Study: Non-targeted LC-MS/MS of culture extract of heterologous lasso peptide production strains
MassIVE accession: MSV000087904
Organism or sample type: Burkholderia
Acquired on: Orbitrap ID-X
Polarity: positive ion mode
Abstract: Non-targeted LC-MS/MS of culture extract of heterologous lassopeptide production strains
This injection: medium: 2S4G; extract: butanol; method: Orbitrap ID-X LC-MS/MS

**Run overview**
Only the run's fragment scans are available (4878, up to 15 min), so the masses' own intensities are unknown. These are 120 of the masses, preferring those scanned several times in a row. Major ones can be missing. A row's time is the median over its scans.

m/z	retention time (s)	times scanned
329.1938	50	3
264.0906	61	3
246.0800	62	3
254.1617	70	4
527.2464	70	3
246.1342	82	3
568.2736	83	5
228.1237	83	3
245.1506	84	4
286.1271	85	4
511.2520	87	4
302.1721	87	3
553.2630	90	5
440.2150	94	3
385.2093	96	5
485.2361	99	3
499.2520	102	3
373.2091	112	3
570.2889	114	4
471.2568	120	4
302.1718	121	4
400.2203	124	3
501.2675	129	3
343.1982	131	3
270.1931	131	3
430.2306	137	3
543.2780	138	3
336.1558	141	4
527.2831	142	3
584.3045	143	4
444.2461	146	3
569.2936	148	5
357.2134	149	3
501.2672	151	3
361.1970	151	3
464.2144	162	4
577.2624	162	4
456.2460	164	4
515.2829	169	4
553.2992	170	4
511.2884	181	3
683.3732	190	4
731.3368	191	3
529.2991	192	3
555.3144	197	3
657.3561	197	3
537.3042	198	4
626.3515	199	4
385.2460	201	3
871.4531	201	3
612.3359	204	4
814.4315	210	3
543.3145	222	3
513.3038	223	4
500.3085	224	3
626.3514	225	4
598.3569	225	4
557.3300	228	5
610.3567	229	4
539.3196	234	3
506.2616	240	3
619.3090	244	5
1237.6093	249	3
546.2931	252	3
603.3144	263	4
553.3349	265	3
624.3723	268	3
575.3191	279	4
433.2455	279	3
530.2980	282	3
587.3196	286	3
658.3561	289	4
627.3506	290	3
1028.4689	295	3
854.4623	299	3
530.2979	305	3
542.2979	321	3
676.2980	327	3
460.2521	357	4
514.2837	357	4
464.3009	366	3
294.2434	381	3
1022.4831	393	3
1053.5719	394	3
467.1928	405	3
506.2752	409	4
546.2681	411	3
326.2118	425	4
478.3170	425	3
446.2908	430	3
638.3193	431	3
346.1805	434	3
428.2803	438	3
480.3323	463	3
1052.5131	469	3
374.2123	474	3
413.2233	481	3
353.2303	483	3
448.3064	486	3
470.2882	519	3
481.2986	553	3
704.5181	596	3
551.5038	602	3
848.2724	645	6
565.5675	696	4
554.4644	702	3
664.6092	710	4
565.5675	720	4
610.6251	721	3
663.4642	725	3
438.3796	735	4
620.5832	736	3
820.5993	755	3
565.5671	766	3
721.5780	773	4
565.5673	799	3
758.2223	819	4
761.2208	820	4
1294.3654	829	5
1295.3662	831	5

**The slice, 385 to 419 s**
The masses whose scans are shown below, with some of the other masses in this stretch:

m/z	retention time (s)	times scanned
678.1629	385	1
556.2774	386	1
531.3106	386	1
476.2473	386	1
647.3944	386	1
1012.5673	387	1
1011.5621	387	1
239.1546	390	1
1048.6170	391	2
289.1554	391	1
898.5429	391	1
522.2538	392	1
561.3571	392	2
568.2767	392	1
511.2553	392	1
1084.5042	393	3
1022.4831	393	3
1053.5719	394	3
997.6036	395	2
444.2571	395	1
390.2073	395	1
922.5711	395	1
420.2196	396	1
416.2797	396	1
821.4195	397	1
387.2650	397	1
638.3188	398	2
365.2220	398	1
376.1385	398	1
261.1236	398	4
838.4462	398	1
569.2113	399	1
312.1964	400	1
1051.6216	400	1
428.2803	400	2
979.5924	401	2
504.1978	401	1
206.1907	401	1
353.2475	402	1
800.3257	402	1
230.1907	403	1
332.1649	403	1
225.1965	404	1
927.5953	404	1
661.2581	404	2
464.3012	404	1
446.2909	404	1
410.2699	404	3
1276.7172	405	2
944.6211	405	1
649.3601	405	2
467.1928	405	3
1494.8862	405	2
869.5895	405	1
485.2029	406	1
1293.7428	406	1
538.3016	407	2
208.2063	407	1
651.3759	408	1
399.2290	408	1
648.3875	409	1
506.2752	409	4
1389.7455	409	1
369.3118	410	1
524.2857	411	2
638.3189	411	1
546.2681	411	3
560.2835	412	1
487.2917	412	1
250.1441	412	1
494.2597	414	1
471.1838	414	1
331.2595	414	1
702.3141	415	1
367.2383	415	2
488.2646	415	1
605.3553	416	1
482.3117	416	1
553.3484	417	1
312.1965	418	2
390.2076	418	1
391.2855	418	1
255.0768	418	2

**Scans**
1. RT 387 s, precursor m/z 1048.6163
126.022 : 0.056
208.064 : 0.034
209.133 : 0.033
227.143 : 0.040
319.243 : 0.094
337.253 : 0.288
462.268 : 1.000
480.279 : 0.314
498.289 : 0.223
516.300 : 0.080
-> Ion formula probably C52H94N3O14S2+. Another ion of the same compound would help confirm this.
Peaks:
m/z 227.143 C16H19O+
m/z 126.022 C2H8NO3S+

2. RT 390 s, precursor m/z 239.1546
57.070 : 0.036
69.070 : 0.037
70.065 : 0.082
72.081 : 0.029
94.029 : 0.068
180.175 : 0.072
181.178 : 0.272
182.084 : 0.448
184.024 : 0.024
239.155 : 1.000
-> Ion formula probably C16H19N2+.
Peaks:
m/z 239.155 C16H19N2+ precursor
m/z 182.084 C12H10N2+•
m/z 72.081 C4H10N+
m/z 70.065 C4H8N+
m/z 69.070 C5H9+
m/z 57.070 C4H9+

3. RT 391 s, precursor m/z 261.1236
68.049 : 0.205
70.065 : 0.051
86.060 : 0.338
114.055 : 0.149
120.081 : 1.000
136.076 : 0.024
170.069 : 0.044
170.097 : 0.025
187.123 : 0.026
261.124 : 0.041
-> C14H16N2O3, [M+H]+: cyclo(Phe-4-Hyp) or an isomer (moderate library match). O=C1NC(Cc2ccccc2)C(=O)N2CC(O)CC12.
Peaks:
m/z 261.124 C14H17N2O3+ precursor
m/z 187.123 C12H15N2+ (C2H2O3 lost)
m/z 120.081 C8H10N+
m/z 114.055 C5H8NO2+
m/z 86.060 C4H8NO+
m/z 70.065 C4H8N+
m/z 68.049 C4H6N+

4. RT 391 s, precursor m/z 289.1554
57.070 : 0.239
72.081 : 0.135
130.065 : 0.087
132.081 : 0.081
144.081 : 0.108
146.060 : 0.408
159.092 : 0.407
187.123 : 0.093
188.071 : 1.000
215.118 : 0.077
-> Tentative: Trp-C5:0 (C16H20N2O3, [M+H]+), CCCCC(=O)NC(Cc1c[nH]c2ccccc12)C(=O)O, or a close isomer.
Peaks:
m/z 188.071 C11H10NO2+
m/z 159.092 C10H11N2+
m/z 146.060 C9H8NO+
m/z 144.081 C10H10N+
m/z 132.081 C9H10N+
m/z 130.065 C9H8N+
m/z 57.070 C4H9+

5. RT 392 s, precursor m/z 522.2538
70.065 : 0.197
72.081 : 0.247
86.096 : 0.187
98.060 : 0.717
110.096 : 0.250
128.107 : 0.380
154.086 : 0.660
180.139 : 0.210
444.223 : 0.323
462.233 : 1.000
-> Ranked ion formulas (unconfirmed): C23H40NO12+, score 0.40. Mass differences fit C2H4O2 to 462.233. By mass alone: 154.086 C8H12NO2+, 128.107 C7H14NO+, 110.096 C7H12N+, 98.060 C5H8NO+, 86.096 C5H12N+, 72.081 C4H10N+, 70.065 C4H8N+. Often a marker: 86.096 (leucine or isoleucine immonium), 70.065 (proline immonium); isomers are possible.

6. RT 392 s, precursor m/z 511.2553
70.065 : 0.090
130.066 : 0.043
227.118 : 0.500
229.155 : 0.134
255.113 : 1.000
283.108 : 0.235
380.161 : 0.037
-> Likely formula C27H34N4O6 ([M+H]+, ion C27H35N4O6+).
Peaks:
m/z 283.108 C16H15N2O3+
m/z 255.113 C15H15N2O2+
m/z 229.155 C11H21N2O3+
m/z 227.118 C14H15N2O+
m/z 130.066 C9H8N+
m/z 70.065 C4H8N+

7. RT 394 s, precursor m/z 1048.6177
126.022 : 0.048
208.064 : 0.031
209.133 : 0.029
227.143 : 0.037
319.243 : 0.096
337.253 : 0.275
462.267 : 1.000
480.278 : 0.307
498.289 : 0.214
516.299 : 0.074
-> Ion formula C52H94N3O14S2+; adduct and structure open. Another ion of the same compound would help confirm this.
Peaks:
m/z 480.278 C26H42NO5S+
m/z 126.022 C2H8NO3S+

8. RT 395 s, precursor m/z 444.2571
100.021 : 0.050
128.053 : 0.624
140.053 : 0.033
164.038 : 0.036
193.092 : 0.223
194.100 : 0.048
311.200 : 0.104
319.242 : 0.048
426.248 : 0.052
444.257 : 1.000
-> Precursor ion composition C26H38NO3S+; no structure assigned.
Peaks:
m/z 444.257 C26H38NO3S+ precursor
m/z 426.248 C26H36NO2S+ (H2O lost)
m/z 319.242 C24H31+
m/z 311.200 C21H27O2+
m/z 194.100 C11H16NS+
m/z 193.092 C11H15NS+•
m/z 164.038 C5H10NO3S+
m/z 140.053 C7H10NS+
m/z 128.053 C6H10NS+
m/z 100.021 C4H6NS+

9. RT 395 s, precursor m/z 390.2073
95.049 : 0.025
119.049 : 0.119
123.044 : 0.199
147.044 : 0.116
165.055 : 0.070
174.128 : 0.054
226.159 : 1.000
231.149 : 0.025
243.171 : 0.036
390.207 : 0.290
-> Ion formula probably C25H28NO3+.
Peaks:
m/z 390.207 C25H28NO3+ precursor
m/z 226.159 C16H20N+
m/z 174.128 C12H16N+
m/z 165.055 C9H9O3+
m/z 147.044 C9H7O2+
m/z 123.044 C7H7O2+
m/z 119.049 C8H7O+

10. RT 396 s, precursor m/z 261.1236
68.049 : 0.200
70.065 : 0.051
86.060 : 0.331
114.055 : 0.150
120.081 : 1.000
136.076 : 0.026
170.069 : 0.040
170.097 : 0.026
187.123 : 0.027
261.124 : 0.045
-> C14H16N2O3, [M+H]+: cyclo(Phe-4-Hyp) or an isomer (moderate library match). C(c1ccccc1)C1NC(=O)C2CC(O)CN2C1=O.
Peaks:
m/z 261.124 C14H17N2O3+ precursor
m/z 187.123 C12H15N2+ (C2H2O3 lost)
m/z 120.081 C8H10N+
m/z 114.055 C5H8NO2+
m/z 86.060 C4H8NO+
m/z 70.065 C4H8N+
m/z 68.049 C4H6N+

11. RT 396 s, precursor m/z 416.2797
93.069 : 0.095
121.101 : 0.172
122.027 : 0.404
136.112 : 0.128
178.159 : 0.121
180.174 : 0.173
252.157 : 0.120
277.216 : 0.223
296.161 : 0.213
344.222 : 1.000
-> Ion formula probably C25H38NO4+.
Peaks:
m/z 344.222 C21H30NO3+ (C4H8O lost)
m/z 277.216 C18H29O2+
m/z 180.174 C12H22N+
m/z 178.159 C12H20N+
m/z 136.112 C9H14N+
m/z 121.101 C9H13+
m/z 93.069 C7H9+

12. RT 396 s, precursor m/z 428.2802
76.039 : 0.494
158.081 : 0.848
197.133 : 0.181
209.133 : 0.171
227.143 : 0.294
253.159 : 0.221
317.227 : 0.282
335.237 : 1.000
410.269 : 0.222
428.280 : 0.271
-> Ion formula C26H38NO4+; adduct and structure open. Likely class: Steroids and steroid derivatives.
Peaks:
m/z 428.280 C26H38NO4+ precursor
m/z 410.269 C26H36NO3+ (H2O lost)
m/z 335.237 C24H31O+ (C2H7NO3 lost)
m/z 317.227 C24H29+
m/z 253.159 C18H21O+
m/z 227.143 C16H19O+
m/z 209.133 C16H17+
m/z 197.133 C15H17+
m/z 158.081 C7H12NO3+
m/z 76.039 C2H6NO2+

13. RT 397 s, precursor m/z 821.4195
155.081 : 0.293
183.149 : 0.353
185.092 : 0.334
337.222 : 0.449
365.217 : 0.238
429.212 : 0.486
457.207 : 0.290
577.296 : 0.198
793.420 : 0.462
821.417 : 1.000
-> Likely formula C41H56N8O10 ([M+H]+, ion C41H57N8O10+).
Peaks:
m/z 821.417 C41H57N8O10+ precursor
m/z 185.092 C8H13N2O3+
m/z 183.149 C10H19N2O+
m/z 155.081 C7H11N2O2+

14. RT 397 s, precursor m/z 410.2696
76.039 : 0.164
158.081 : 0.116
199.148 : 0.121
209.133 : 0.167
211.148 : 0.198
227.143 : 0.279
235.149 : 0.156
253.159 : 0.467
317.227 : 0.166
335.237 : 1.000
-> Ion formula probably C26H36NO3+.
Peaks:
m/z 335.237 C24H31O+ (C2H5NO2 lost)
m/z 317.227 C24H29+ (C2H7NO3 lost)
m/z 253.159 C18H21O+
m/z 235.149 C18H19+
m/z 227.143 C16H19O+
m/z 211.148 C16H19+
m/z 209.133 C16H17+
m/z 199.148 C15H19+
m/z 158.081 C7H12NO3+
m/z 76.039 C2H6NO2+

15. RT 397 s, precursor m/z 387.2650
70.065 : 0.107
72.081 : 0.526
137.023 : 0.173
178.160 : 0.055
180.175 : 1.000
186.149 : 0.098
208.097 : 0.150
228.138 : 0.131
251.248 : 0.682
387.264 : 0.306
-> Ion formula probably C23H35N2O3+. Another ion of the same compound would help confirm this.
Peaks:
m/z 387.264 C23H35N2O3+ precursor
m/z 251.248 C16H31N2+
m/z 228.138 C15H18NO+
m/z 208.097 C11H14NO3+
m/z 186.149 C10H20NO2+
m/z 180.175 C12H22N+
m/z 178.160 C12H20N+
m/z 137.023 C7H5O3+
m/z 72.081 C4H10N+
m/z 70.065 C4H8N+

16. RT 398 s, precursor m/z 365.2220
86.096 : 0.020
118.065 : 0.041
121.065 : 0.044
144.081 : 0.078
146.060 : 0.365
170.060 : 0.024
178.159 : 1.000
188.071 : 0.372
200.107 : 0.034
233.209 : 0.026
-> Ion formula C23H29N2O2+; adduct and structure open.
Peaks:
m/z 188.071 C11H10NO2+
m/z 178.159 C12H20N+
m/z 146.060 C9H8NO+
m/z 144.081 C10H10N+
m/z 121.065 C8H9O+
m/z 118.065 C8H8N+

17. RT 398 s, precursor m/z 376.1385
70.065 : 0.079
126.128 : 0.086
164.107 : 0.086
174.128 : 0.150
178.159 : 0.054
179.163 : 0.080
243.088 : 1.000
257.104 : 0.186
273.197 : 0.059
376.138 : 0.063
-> By mass alone: 174.128 C12H16N+, 164.107 C10H14NO+, 126.128 C8H16N+, 70.065 C4H8N+.

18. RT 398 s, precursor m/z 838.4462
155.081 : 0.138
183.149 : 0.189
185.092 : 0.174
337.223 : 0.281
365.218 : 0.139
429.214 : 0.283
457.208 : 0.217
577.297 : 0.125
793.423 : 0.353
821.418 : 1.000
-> Elutes with scan 13, and together they fit one molecule, C41H56N8O10, as [M+H]+ there and [M+NH4]+ here. The ion is then C41H60N9O10+.
Peaks:
m/z 821.418 C41H57N8O10+ (NH3 lost)
m/z 793.423 C40H57N8O9+ (CH3NO lost)
m/z 185.092 C8H13N2O3+
m/z 183.149 C10H19N2O+
m/z 155.081 C7H11N2O2+

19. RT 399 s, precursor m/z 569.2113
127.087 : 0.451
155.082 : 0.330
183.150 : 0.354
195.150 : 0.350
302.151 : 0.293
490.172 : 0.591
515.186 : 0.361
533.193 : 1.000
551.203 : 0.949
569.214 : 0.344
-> By mass alone: 155.082 C7H11N2O2+, 127.087 C6H11N2O+.

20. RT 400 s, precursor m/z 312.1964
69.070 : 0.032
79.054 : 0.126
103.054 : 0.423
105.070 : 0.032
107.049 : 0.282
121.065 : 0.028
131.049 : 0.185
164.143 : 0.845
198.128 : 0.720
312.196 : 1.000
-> Ion formula C20H26NO2+; adduct and structure open.
Peaks:
m/z 312.196 C20H26NO2+ precursor
m/z 198.128 C14H16N+
m/z 164.143 C11H18N+
m/z 131.049 C9H7O+
m/z 107.049 C7H7O+
m/z 103.054 C8H7+
m/z 79.054 C6H7+

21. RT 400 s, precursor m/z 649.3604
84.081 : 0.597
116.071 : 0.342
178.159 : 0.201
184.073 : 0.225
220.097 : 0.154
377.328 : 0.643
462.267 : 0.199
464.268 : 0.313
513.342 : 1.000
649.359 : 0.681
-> By mass alone: 116.071 C5H10NO2+, 84.081 C5H10N+. Often a marker: 84.081 (lysine or pipecolate immonium); isomers are possible.

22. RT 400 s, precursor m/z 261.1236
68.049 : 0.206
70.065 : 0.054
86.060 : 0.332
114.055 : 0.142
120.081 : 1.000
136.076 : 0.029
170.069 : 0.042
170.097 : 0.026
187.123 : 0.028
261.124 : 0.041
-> Level 3: C14H16N2O3 | [M+H]+ | cyclo(Phe-4-Hyp) or isomer | O=C1NC(Cc2ccccc2)C(=O)N2CC(O)CC12.
Peaks:
m/z 261.124 C14H17N2O3+ precursor
m/z 187.123 C12H15N2+ (C2H2O3 lost)
m/z 120.081 C8H10N+
m/z 114.055 C5H8NO2+
m/z 86.060 C4H8NO+
m/z 70.065 C4H8N+
m/z 68.049 C4H6N+

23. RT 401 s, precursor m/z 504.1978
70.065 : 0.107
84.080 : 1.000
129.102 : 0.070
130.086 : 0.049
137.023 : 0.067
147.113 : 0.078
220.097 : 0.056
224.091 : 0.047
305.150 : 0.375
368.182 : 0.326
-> Ranked ion formulas (unconfirmed): C24H30N3O9+, score 0.24. By mass alone: 147.113 C6H15N2O2+, 84.080 C5H10N+, 70.065 C4H8N+. Often a marker: 84.080 (lysine or pipecolate immonium); isomers are possible.

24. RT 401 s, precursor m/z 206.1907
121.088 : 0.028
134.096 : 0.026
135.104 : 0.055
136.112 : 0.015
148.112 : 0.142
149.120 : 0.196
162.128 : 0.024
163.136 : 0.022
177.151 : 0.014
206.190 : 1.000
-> Likely formula C14H23N ([M+H]+, ion C14H24N+).
Peaks:
m/z 206.190 C14H24N+ precursor
m/z 163.136 C11H17N+•
m/z 162.128 C11H16N+ (C3H8 lost)
m/z 149.120 C10H15N+•
m/z 148.112 C10H14N+ (C4H10 lost)
m/z 136.112 C9H14N+ (C5H10 lost)
m/z 135.104 C9H13N+•
m/z 134.096 C9H12N+ (C5H12 lost)
m/z 121.088 C8H11N+•

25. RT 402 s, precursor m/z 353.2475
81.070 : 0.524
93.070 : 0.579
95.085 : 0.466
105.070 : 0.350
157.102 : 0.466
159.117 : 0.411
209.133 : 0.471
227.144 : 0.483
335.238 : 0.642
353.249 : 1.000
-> Ion formula probably C24H33O2+.
Peaks:
m/z 353.249 C24H33O2+ precursor
m/z 335.238 C24H31O+ (H2O lost)
m/z 227.144 C16H19O+
m/z 209.133 C16H17+
m/z 159.117 C12H15+
m/z 157.102 C12H13+
m/z 105.070 C8H9+
m/z 95.085 C7H11+
m/z 93.070 C7H9+
m/z 81.070 C6H9+

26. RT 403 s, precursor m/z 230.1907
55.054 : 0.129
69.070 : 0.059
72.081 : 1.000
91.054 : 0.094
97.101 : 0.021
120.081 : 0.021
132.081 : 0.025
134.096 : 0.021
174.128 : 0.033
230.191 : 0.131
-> Ion formula C16H24N+; adduct and structure open.
Peaks:
m/z 230.191 C16H24N+ precursor
m/z 91.054 C7H7+
m/z 72.081 C4H10N+
m/z 69.070 C5H9+
m/z 55.054 C4H7+

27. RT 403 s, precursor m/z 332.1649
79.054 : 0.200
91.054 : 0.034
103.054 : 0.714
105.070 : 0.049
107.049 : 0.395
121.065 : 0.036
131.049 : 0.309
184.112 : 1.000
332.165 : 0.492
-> Likely formula C22H22NO2 ([M]+, ion C22H22NO2+).
Peaks:
m/z 332.165 C22H22NO2+ precursor
m/z 184.112 C13H14N+
m/z 131.049 C9H7O+
m/z 107.049 C7H7O+
m/z 105.070 C8H9+
m/z 103.054 C8H7+
m/z 79.054 C6H7+

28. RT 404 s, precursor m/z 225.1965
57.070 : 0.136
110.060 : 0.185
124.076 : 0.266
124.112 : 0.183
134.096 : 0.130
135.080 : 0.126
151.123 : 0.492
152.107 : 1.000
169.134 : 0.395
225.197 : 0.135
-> Likely formula C13H24N2O ([M+H]+, ion C13H25N2O+).
Peaks:
m/z 225.197 C13H25N2O+ precursor
m/z 169.134 C9H17N2O+ (C4H8 lost)
m/z 152.107 C9H14NO+ (C4H11N lost)
m/z 151.123 C9H15N2+ (C4H10O lost)
m/z 124.112 C8H14N+
m/z 124.076 C7H10NO+
m/z 110.060 C6H8NO+
m/z 57.070 C4H9+

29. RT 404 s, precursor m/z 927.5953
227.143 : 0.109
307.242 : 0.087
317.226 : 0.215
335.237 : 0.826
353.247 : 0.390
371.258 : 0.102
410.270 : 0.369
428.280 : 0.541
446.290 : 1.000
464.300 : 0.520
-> Ion formula C52H83N2O12+; adduct and structure open.
Peaks:
m/z 464.300 C26H42NO6+
m/z 446.290 C26H40NO5+
m/z 428.280 C26H38NO4+
m/z 410.270 C26H36NO3+
m/z 371.258 C24H35O3+
m/z 353.247 C24H33O2+
m/z 335.237 C24H31O+
m/z 317.226 C24H29+
m/z 307.242 C23H31+
m/z 227.143 C16H19O+

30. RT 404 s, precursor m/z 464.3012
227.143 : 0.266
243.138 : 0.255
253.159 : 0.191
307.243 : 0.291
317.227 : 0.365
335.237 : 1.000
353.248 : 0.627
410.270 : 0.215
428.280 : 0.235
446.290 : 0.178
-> Ion formula C26H42NO6+; adduct and structure open. Likely class: Steroids and steroid derivatives.
Peaks:
m/z 446.290 C26H40NO5+ (H2O lost)
m/z 428.280 C26H38NO4+ (2 H2O lost)
m/z 410.270 C26H36NO3+ (3 H2O lost)
m/z 353.248 C24H33O2+
m/z 335.237 C24H31O+
m/z 317.227 C24H29+
m/z 307.243 C23H31+
m/z 253.159 C18H21O+
m/z 243.138 C16H19O2+
m/z 227.143 C16H19O+

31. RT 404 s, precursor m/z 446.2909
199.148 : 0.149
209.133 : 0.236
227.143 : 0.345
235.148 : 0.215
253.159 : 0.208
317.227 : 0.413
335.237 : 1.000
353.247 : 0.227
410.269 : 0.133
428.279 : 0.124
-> Ion formula C26H40NO5+; adduct and structure open.
Peaks:
m/z 428.279 C26H38NO4+ (H2O lost)
m/z 410.269 C26H36NO3+ (2 H2O lost)
m/z 353.247 C24H33O2+ (C2H7NO3 lost)
m/z 335.237 C24H31O+
m/z 317.227 C24H29+
m/z 253.159 C18H21O+
m/z 235.148 C18H19+
m/z 227.143 C16H19O+
m/z 209.133 C16H17+
m/z 199.148 C15H19+

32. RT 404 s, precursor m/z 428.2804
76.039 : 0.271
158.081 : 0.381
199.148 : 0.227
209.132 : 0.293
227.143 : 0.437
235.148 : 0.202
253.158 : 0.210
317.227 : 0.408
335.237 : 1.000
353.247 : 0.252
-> Ion formula C26H38NO4+; adduct and structure open.
Peaks:
m/z 353.247 C24H33O2+ (C2H5NO2 lost)
m/z 335.237 C24H31O+ (C2H7NO3 lost)
m/z 317.227 C24H29+
m/z 253.158 C18H21O+
m/z 235.148 C18H19+
m/z 227.143 C16H19O+
m/z 209.132 C16H17+
m/z 199.148 C15H19+
m/z 158.081 C7H12NO3+
m/z 76.039 C2H6NO2+

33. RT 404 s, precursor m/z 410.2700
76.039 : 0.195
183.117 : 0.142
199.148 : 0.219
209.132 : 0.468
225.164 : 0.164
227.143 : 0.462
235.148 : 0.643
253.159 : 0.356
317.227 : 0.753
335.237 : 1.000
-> Ion formula probably C26H36NO3+.
Peaks:
m/z 335.237 C24H31O+ (C2H5NO2 lost)
m/z 317.227 C24H29+ (C2H7NO3 lost)
m/z 253.159 C18H21O+
m/z 235.148 C18H19+
m/z 227.143 C16H19O+
m/z 225.164 C17H21+
m/z 209.132 C16H17+
m/z 199.148 C15H19+
m/z 183.117 C14H15+
m/z 76.039 C2H6NO2+

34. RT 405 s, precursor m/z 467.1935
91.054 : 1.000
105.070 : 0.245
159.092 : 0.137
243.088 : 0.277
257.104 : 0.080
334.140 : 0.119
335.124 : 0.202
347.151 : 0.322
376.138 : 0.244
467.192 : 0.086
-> Likely formula C24H26N4O6 ([M+H]+, ion C24H27N4O6+).
Peaks:
m/z 467.192 C24H27N4O6+ precursor
m/z 376.138 C17H20N4O6+•
m/z 347.151 C20H19N4O2+
m/z 335.124 C16H19N2O6+
m/z 334.140 C16H20N3O5+
m/z 257.104 C13H13N4O2+
m/z 243.088 C12H11N4O2+
m/z 159.092 C10H11N2+
m/z 105.070 C8H9+
m/z 91.054 C7H7+

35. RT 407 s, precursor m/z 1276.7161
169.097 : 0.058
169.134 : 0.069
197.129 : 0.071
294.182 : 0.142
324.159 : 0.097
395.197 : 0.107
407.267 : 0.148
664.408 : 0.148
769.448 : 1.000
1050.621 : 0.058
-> By mass alone: 169.134 C9H17N2O+, 169.097 C8H13N2O2+.

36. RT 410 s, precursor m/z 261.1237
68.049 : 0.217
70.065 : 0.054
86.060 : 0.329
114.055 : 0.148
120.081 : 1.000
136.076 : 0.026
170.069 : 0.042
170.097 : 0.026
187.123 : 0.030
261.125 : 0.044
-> Likely formula C14H16N2O3 ([M+H]+, ion C14H17N2O3+).
Peaks:
m/z 261.125 C14H17N2O3+ precursor
m/z 120.081 C8H10N+
m/z 114.055 C5H8NO2+
m/z 86.060 C4H8NO+
m/z 70.065 C4H8N+
m/z 68.049 C4H6N+

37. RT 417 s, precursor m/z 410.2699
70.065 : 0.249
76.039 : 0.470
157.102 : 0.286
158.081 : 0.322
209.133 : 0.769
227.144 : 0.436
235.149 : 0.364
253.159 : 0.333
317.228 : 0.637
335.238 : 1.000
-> Ion formula probably C26H36NO3+.
Peaks:
m/z 335.238 C24H31O+ (C2H5NO2 lost)
m/z 253.159 C18H21O+
m/z 227.144 C16H19O+
m/z 209.133 C16H17+
m/z 158.081 C7H12NO3+
m/z 157.102 C12H13+
m/z 76.039 C2H6NO2+
m/z 70.065 C4H8N+

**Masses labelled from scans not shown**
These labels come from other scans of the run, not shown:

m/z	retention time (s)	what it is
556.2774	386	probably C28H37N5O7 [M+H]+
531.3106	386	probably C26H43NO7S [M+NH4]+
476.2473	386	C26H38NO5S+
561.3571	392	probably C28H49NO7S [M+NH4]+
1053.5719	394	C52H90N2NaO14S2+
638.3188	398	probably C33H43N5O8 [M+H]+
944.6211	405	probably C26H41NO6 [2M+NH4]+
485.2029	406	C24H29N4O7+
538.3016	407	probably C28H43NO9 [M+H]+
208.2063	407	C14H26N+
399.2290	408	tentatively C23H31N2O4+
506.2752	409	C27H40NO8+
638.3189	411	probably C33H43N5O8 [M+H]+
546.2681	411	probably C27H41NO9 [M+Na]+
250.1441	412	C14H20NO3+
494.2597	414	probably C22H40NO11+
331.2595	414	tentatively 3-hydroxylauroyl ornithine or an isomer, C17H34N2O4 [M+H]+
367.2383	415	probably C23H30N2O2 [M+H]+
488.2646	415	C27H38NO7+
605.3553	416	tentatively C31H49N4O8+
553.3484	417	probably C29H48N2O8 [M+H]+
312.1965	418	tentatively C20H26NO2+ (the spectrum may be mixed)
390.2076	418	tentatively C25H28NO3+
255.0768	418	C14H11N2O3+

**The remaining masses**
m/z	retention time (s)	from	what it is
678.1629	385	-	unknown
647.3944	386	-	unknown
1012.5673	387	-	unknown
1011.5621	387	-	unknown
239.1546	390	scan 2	tentatively C16H19N2+
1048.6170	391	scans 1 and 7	tentatively C52H94N3O14S2+
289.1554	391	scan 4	tentatively Trp-C5:0 or an isomer, C16H20N2O3 [M+H]+
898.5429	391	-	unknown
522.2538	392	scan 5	unknown
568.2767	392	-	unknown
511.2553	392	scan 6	probably C27H34N4O6 [M+H]+
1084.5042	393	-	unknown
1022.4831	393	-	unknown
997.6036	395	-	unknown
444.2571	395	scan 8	C26H38NO3S+
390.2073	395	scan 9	tentatively C25H28NO3+
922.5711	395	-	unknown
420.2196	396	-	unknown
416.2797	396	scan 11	tentatively C25H38NO4+
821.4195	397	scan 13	probably C41H56N8O10 [M+H]+
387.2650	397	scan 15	tentatively C23H35N2O3+
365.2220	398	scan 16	C23H29N2O2+
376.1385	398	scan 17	unknown
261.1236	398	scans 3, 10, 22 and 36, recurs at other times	tentatively cyclo(Phe-4-Hyp) or an isomer, C14H16N2O3 [M+H]+ (perhaps background, or a peak's tail)
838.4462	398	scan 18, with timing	probably [M+NH4]+ of the molecule that gives 821.4195 (C41H56N8O10)
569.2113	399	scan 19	unknown
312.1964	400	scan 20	C20H26NO2+
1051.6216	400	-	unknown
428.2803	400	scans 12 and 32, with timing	probably [M+H-2H2O]+ of the molecule that gives 944.6211 (C26H41NO6)
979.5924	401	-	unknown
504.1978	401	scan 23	unknown
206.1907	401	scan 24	probably C14H23N [M+H]+
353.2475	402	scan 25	tentatively C24H33O2+
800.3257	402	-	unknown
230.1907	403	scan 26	C16H24N+
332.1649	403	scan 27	probably C22H22NO2 [M]+
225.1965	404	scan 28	probably C13H24N2O [M+H]+
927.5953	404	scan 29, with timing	probably [2M+H]+ of the molecule that gives 944.6211 (C26H41NO6)
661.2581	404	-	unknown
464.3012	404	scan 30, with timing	probably [M+H]+ of the molecule that gives 944.6211 (C26H41NO6)
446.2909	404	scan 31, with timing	probably [M+H-H2O]+ of the molecule that gives 944.6211 (C26H41NO6)
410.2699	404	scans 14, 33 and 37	tentatively C26H36NO3+
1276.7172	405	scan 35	unknown
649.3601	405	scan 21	unknown
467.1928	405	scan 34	probably C24H26N4O6 [M+H]+
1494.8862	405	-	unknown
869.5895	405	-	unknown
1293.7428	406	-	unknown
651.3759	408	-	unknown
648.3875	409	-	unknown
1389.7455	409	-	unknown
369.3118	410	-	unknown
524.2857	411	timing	probably [M+H]+ of the molecule that gives 546.2681 (C27H41NO9)
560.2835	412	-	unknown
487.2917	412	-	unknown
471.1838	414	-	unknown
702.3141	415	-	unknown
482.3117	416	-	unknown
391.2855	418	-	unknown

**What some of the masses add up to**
- At 397 s, 2 masses probably come from one molecule, C41H56N8O10: 821.4195 [M+H]+ and 838.4462 [M+NH4]+.
- At 405 s, 5 masses probably come from one molecule, C26H41NO6: 944.6211 [2M+NH4]+, 464.3012 [M+H]+, 446.2909 [M+H-H2O]+, 428.2803 [M+H-2H2O]+ and 927.5953 [2M+H]+.
- At 411 s, 2 masses probably come from one molecule, C27H41NO9: 546.2681 [M+Na]+ and 524.2857 [M+H]+.